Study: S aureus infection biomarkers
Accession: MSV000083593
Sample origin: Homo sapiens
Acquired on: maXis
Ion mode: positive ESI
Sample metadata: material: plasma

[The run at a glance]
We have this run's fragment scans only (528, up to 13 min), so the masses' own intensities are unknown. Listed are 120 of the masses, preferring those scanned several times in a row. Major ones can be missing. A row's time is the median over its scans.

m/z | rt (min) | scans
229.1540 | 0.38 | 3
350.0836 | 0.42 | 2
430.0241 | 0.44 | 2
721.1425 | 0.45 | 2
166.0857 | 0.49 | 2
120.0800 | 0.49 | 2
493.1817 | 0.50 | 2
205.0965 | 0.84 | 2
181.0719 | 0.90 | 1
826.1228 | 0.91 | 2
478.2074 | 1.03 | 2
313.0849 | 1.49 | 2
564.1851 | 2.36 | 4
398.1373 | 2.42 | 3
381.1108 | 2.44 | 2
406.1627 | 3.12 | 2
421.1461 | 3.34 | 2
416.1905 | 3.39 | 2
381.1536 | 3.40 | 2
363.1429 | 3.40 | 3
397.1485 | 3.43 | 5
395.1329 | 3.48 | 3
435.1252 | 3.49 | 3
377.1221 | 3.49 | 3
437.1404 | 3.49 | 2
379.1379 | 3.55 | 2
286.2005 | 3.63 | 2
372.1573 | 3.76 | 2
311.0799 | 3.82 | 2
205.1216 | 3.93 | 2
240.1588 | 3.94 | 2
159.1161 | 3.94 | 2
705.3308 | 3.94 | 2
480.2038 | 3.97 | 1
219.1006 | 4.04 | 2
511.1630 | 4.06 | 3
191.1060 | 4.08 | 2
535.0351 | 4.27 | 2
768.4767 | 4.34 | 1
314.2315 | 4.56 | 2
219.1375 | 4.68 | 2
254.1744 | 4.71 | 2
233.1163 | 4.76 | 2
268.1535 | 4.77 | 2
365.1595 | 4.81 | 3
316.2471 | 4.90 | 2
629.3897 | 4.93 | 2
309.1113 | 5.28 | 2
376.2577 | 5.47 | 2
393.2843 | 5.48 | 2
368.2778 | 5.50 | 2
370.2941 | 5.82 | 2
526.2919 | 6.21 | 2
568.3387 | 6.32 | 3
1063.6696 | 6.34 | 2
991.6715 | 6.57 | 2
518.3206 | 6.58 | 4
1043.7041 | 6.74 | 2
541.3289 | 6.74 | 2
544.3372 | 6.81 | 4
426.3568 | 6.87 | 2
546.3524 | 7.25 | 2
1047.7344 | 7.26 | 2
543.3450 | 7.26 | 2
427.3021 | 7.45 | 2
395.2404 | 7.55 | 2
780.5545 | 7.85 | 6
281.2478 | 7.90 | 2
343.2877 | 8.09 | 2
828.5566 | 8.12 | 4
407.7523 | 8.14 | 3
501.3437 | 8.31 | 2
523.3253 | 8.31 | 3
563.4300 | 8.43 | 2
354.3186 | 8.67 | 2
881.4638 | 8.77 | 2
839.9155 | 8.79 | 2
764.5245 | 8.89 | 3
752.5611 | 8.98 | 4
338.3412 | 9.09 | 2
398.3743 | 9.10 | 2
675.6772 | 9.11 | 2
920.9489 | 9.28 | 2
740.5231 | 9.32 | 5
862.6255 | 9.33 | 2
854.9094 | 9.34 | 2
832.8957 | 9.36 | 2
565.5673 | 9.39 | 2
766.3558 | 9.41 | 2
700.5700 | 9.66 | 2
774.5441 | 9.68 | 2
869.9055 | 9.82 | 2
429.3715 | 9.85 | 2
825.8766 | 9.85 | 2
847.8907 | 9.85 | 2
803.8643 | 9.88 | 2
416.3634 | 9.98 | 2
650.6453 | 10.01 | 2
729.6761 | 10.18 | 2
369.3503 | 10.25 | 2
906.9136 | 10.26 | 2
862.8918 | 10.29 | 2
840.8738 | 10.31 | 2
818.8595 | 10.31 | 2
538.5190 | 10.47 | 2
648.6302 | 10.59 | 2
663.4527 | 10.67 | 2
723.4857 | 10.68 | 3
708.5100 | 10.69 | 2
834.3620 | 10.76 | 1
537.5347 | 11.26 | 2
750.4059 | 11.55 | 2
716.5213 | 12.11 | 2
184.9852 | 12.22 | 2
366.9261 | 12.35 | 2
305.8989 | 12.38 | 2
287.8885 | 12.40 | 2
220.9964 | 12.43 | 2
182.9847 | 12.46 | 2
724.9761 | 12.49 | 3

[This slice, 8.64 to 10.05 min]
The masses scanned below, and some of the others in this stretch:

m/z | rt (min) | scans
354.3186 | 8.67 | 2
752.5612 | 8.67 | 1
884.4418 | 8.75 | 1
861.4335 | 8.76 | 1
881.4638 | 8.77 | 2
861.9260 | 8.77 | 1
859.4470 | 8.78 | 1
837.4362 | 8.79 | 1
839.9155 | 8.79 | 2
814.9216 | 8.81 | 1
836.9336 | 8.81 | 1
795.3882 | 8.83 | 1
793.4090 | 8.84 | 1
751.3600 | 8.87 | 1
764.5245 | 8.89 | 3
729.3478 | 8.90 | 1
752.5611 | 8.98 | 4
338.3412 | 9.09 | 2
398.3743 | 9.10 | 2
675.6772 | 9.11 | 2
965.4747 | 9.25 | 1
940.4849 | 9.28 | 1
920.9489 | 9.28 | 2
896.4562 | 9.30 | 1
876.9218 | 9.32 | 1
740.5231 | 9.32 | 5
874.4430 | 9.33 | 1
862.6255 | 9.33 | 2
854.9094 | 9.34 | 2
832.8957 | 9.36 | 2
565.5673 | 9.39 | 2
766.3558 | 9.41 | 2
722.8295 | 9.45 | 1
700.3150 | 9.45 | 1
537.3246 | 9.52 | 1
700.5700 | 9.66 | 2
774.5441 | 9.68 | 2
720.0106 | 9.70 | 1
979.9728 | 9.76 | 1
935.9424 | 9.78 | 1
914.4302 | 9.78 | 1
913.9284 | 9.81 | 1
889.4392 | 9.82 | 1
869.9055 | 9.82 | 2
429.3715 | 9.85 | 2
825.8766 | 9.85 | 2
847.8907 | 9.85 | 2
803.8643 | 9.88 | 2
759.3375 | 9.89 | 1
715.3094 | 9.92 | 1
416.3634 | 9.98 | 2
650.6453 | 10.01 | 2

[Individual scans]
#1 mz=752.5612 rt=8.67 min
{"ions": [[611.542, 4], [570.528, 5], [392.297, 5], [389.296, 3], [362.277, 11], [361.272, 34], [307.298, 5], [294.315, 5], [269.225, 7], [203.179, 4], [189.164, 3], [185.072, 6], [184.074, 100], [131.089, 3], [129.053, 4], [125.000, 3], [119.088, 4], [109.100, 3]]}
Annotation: Ion formula C43H79NO7P+; adduct and structure open.

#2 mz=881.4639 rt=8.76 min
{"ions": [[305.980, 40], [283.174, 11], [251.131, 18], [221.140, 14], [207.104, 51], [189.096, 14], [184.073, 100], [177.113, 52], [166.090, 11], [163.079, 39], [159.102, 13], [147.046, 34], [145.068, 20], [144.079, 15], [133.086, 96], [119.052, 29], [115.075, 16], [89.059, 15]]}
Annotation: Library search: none. Formula: undetermined. Fragments with one fitting formula: 133.086 C6H13O3+, 89.059 C4H9O2+.

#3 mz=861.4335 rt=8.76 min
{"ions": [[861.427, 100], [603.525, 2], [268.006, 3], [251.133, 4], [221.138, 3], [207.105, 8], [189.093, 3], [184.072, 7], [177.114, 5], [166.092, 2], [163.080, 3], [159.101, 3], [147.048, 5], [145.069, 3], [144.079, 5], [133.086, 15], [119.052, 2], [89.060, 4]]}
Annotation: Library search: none. Formula: undetermined. Fragments with one fitting formula: 133.086 C6H13O3+, 89.060 C4H9O2+.

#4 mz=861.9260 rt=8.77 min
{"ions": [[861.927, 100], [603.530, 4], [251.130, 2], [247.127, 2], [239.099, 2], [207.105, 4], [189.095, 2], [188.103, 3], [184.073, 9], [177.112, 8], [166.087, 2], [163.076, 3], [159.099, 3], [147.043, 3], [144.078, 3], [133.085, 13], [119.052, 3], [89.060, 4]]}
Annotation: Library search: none. Formula: undetermined. Fragments with one fitting formula: 89.060 C4H9O2+.

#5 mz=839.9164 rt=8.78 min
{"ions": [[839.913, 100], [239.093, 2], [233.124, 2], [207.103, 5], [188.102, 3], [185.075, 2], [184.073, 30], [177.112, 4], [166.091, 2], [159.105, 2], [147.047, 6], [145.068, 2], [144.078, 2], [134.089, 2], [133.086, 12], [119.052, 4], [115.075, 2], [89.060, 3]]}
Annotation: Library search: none. Formula: undetermined. Fragments with one fitting formula: 133.086 C6H13O3+, 89.060 C4H9O2+.

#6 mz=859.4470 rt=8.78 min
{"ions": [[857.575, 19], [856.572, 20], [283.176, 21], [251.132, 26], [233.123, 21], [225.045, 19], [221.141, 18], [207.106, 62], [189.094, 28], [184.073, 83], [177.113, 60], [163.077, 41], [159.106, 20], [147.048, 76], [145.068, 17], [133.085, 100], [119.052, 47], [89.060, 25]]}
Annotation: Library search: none. Formula: undetermined. Fragments with one fitting formula: 89.060 C4H9O2+.

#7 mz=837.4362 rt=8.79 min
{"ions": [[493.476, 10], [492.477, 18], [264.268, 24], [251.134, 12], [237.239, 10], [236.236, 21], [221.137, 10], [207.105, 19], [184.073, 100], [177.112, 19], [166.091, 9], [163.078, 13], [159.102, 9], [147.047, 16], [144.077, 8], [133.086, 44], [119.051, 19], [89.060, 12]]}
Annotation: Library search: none. Formula: undetermined. Fragments with one fitting formula: 159.102 C8H15O3+, 133.086 C6H13O3+, 89.060 C4H9O2+.

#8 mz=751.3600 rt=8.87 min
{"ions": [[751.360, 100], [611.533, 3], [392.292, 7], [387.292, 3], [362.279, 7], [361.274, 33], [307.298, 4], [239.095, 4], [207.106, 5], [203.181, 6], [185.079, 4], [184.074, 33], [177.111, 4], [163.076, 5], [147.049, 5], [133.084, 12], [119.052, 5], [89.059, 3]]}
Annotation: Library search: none. Formula: undetermined. Fragments with one fitting formula: 89.059 C4H9O2+.

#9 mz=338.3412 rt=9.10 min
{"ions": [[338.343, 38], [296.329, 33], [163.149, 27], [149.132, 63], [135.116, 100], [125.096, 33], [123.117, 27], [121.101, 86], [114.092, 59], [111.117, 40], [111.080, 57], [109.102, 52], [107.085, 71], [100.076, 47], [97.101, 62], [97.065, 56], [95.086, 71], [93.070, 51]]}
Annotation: [M+H]+ of C22H43NO. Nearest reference: FA 22:1 amide; the fit is partial. The chain is known only by its carbons and double bonds. Belongs to fatty acid amide.
Assigned peaks: 95.086 = C7H11+; 97.101 = C7H13+; 100.076 = C5H10NO+; 107.085 = C8H11+; 109.102 = C8H13+; 111.117 = C8H15+; 114.092 = C6H12NO+; 121.101 = C9H13+; 123.117 = C9H15+; 125.096 = C8H13O+; 135.116 = C10H15+; 149.132 = C11H17+; 296.329 = C20H42N+; 338.343 = precursor

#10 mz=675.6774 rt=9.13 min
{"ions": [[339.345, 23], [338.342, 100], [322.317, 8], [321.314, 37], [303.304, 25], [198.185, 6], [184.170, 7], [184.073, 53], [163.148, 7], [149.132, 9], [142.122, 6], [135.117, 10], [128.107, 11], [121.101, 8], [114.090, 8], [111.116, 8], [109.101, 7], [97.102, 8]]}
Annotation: Elutes with scan 9, and together they fit one molecule, C22H43NO, as [M+H]+ there and [2M+H]+ here. From this scan alone: The ion at 338.342 would be the monomer if this is a proton-bound dimer. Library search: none. Formula: undetermined. Fragments with one fitting formula: 163.148 C12H19+, 149.132 C11H17+, 135.117 C10H15+, 121.101 C9H13+, 111.116 C8H15+, 109.101 C8H13+.

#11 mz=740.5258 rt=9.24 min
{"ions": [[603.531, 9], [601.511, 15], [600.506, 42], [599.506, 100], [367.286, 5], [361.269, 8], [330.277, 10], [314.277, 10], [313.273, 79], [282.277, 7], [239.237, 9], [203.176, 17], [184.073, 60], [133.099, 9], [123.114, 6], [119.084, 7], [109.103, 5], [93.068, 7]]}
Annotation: Ion formula C41H75NO8P+; adduct and structure open. Class: Glycerophospholipids.
Assigned peaks: 184.073 = C5H15NO4P+; 239.237 = C16H31O+; 282.277 = C18H36NO+; 313.273 = C19H37O3+; 330.277 = C22H36NO+; 600.506 = C35H71NO4P+; 603.531 = C39H71O4+

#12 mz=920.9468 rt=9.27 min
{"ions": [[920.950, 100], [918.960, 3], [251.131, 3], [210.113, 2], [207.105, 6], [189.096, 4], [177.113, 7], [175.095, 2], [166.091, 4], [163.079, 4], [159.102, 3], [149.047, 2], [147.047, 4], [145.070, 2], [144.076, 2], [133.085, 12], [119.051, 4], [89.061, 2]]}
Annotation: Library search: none. Formula: undetermined. Fragments with one fitting formula: 159.102 C8H15O3+, 144.076 C5H10N3O2+.

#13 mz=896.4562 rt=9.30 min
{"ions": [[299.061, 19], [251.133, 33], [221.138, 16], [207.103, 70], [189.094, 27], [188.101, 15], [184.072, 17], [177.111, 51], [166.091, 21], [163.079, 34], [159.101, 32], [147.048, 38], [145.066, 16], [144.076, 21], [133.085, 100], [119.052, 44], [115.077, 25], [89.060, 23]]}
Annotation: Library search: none. Formula: undetermined. Fragments with one fitting formula: 144.076 C5H10N3O2+, 89.060 C4H9O2+.

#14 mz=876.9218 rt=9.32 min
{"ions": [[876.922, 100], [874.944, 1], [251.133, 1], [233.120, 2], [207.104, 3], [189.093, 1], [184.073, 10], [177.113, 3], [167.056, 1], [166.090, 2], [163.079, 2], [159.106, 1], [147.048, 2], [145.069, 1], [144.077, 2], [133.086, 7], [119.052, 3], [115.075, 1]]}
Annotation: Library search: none. Formula: undetermined. Fragments with one fitting formula: 133.086 C6H13O3+, 115.075 C6H11O2+.

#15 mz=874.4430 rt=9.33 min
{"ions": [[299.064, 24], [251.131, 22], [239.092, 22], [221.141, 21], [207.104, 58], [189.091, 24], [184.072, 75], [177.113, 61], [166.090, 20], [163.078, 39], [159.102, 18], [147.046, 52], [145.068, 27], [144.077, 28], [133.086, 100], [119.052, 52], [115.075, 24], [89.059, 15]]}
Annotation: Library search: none. Formula: undetermined. Fragments with one fitting formula: 159.102 C8H15O3+, 133.086 C6H13O3+, 115.075 C6H11O2+, 89.059 C4H9O2+.

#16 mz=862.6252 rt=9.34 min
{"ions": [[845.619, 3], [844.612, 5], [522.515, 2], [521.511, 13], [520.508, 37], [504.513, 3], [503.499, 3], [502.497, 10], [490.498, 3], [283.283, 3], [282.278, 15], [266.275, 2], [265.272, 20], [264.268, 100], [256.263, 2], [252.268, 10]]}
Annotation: C46H87NO13, seen as [M+H]+: Hex2Cer 18:1;O2/16:0. Double-bond positions are not determined. (dihexosylceramide).
Assigned peaks: 252.268 = C17H34N+; 256.263 = C16H34NO+; 264.268 = C18H34N+; 282.278 = C18H36NO+; 490.498 = C33H64NO+; 502.497 = C34H64NO+; 504.513 = C34H66NO+; 520.508 = C34H66NO2+; 844.612 = C46H86NO12+

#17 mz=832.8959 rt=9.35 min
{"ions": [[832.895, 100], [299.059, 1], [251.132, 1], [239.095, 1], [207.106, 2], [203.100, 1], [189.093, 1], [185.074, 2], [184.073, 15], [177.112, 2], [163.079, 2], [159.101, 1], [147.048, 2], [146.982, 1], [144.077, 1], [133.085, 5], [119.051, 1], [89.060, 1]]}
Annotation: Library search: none. Formula: undetermined. Fragments with one fitting formula: 159.101 C8H15O3+, 89.060 C4H9O2+.

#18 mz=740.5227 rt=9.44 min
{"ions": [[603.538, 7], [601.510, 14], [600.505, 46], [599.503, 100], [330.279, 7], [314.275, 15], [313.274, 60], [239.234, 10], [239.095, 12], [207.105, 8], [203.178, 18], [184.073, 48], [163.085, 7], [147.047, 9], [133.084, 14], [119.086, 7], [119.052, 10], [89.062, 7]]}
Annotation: Ion formula C41H75NO8P+; adduct and structure open. Class: Glycerophospholipids.
Assigned peaks: 119.086 = C9H11+; 184.073 = C5H15NO4P+; 203.178 = C15H23+; 313.274 = C19H37O3+; 330.279 = C22H36NO+; 599.503 = C39H67O4+

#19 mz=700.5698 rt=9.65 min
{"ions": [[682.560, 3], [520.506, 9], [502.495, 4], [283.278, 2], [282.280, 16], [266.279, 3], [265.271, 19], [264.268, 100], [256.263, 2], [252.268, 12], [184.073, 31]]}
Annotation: [M+H]+ of HexCer 18:1;O2/16:0, C40H77NO8 (rule-based lipid annotation).
Assigned peaks: 252.268 = C17H34N+; 264.268 = C18H34N+; 282.280 = C18H36NO+; 520.506 = C34H66NO2+

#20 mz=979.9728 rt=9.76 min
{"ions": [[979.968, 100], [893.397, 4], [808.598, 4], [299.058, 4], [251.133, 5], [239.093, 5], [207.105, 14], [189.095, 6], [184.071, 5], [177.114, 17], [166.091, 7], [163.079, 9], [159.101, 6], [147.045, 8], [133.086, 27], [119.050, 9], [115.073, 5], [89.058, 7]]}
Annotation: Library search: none. Formula: undetermined. Fragments with one fitting formula: 133.086 C6H13O3+, 89.058 C4H9O2+.

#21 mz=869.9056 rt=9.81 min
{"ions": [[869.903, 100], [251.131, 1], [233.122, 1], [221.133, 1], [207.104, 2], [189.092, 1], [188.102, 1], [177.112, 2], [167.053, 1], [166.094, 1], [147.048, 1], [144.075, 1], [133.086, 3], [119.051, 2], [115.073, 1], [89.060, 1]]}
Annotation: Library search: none. Formula: undetermined. Fragments with one fitting formula: 133.086 C6H13O3+, 89.060 C4H9O2+.

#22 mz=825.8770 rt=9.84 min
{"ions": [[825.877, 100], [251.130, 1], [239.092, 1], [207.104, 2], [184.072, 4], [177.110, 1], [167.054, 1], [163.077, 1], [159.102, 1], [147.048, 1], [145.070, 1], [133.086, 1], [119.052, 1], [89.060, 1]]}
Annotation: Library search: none. Formula: undetermined. Fragments with one fitting formula: 159.102 C8H15O3+, 133.086 C6H13O3+, 89.060 C4H9O2+.

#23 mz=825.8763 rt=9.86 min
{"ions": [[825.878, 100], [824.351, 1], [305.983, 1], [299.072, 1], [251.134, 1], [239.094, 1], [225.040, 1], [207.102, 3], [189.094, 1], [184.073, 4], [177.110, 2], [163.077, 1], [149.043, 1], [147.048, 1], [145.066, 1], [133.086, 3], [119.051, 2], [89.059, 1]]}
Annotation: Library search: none. Formula: undetermined. Fragments with one fitting formula: 133.086 C6H13O3+, 89.059 C4H9O2+.

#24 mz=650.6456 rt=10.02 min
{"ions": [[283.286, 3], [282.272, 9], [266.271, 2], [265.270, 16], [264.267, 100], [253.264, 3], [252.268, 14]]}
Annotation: A weak lead: Cer 42:1;O2, C42H83NO3, [M+H]+.
Assigned peaks: 252.268 = C17H34N+; 264.267 = C18H34N+

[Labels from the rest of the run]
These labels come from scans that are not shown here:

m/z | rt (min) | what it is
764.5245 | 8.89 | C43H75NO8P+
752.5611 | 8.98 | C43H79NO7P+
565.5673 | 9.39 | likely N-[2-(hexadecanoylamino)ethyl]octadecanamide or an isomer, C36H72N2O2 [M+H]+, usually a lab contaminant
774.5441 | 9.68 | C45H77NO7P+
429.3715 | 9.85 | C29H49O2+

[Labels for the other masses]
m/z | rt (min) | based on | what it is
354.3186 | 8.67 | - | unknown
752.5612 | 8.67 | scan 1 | probably C43H79NO7P+
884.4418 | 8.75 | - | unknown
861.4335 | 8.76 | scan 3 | unknown
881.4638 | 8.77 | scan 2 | unknown
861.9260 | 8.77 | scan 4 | unknown
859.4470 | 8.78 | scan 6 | unknown
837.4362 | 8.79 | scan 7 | unknown
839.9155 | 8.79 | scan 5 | unknown
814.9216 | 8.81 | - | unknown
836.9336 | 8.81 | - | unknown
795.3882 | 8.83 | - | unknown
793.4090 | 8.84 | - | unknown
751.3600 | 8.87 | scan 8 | unknown
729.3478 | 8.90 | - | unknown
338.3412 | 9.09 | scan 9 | tentatively FA 22:1 amide or an isomer, C22H43NO [M+H]+, usually a lab contaminant
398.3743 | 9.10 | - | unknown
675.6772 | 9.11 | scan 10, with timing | probably [2M+H]+ of the molecule that gives 338.3412 (tentatively FA 22:1 amide or an isomer), usually a lab contaminant
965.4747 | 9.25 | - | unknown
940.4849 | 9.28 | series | probably a PEG-type polymer or detergent, in a series 44.026 Da apart in neutral mass
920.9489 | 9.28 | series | probably a PEG-type polymer or detergent, in a series 44.026 Da apart in neutral mass
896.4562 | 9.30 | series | probably a PEG-type polymer or detergent, in a series 44.026 Da apart in neutral mass
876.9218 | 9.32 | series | probably a PEG-type polymer or detergent, in a series 44.026 Da apart in neutral mass
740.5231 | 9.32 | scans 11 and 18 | C41H75NO8P+
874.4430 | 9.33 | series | probably a PEG-type polymer or detergent, in a series 44.026 Da apart in neutral mass
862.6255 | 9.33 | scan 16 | putatively Hex2Cer 18:1;O2/16:0, C46H87NO13 [M+H]+
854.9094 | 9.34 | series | probably a PEG-type polymer or detergent, in a series 44.026 Da apart in neutral mass
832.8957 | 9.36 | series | probably a PEG-type polymer or detergent, in a series 44.026 Da apart in neutral mass
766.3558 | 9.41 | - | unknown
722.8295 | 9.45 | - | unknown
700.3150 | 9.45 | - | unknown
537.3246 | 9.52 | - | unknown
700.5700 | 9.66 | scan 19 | HexCer 18:1;O2/16:0, C40H77NO8 [M+H]+
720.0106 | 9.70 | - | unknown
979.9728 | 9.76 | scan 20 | unknown
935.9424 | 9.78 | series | probably a PEG-type polymer or detergent, in a series 44.026 Da apart in neutral mass
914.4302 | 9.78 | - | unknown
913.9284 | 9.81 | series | probably a PEG-type polymer or detergent, in a series 44.026 Da apart in neutral mass
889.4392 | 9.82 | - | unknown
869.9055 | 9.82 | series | probably a PEG-type polymer or detergent, in a series 44.026 Da apart in neutral mass
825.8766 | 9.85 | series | probably a PEG-type polymer or detergent, in a series 44.026 Da apart in neutral mass
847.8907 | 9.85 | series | probably a PEG-type polymer or detergent, in a series 44.026 Da apart in neutral mass
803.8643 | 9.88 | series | probably a PEG-type polymer or detergent, in a series 44.026 Da apart in neutral mass
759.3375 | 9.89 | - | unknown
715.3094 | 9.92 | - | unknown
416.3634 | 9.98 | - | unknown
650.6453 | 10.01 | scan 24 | tentatively Cer 42:1;O2, C42H83NO3 [M+H]+

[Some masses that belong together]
- At 9.09 min, 2 masses probably come from one molecule, tentatively FA 22:1 amide or an isomer (C22H43NO), usually a lab contaminant: 338.3412 [M+H]+ and 675.6772 [2M+H]+.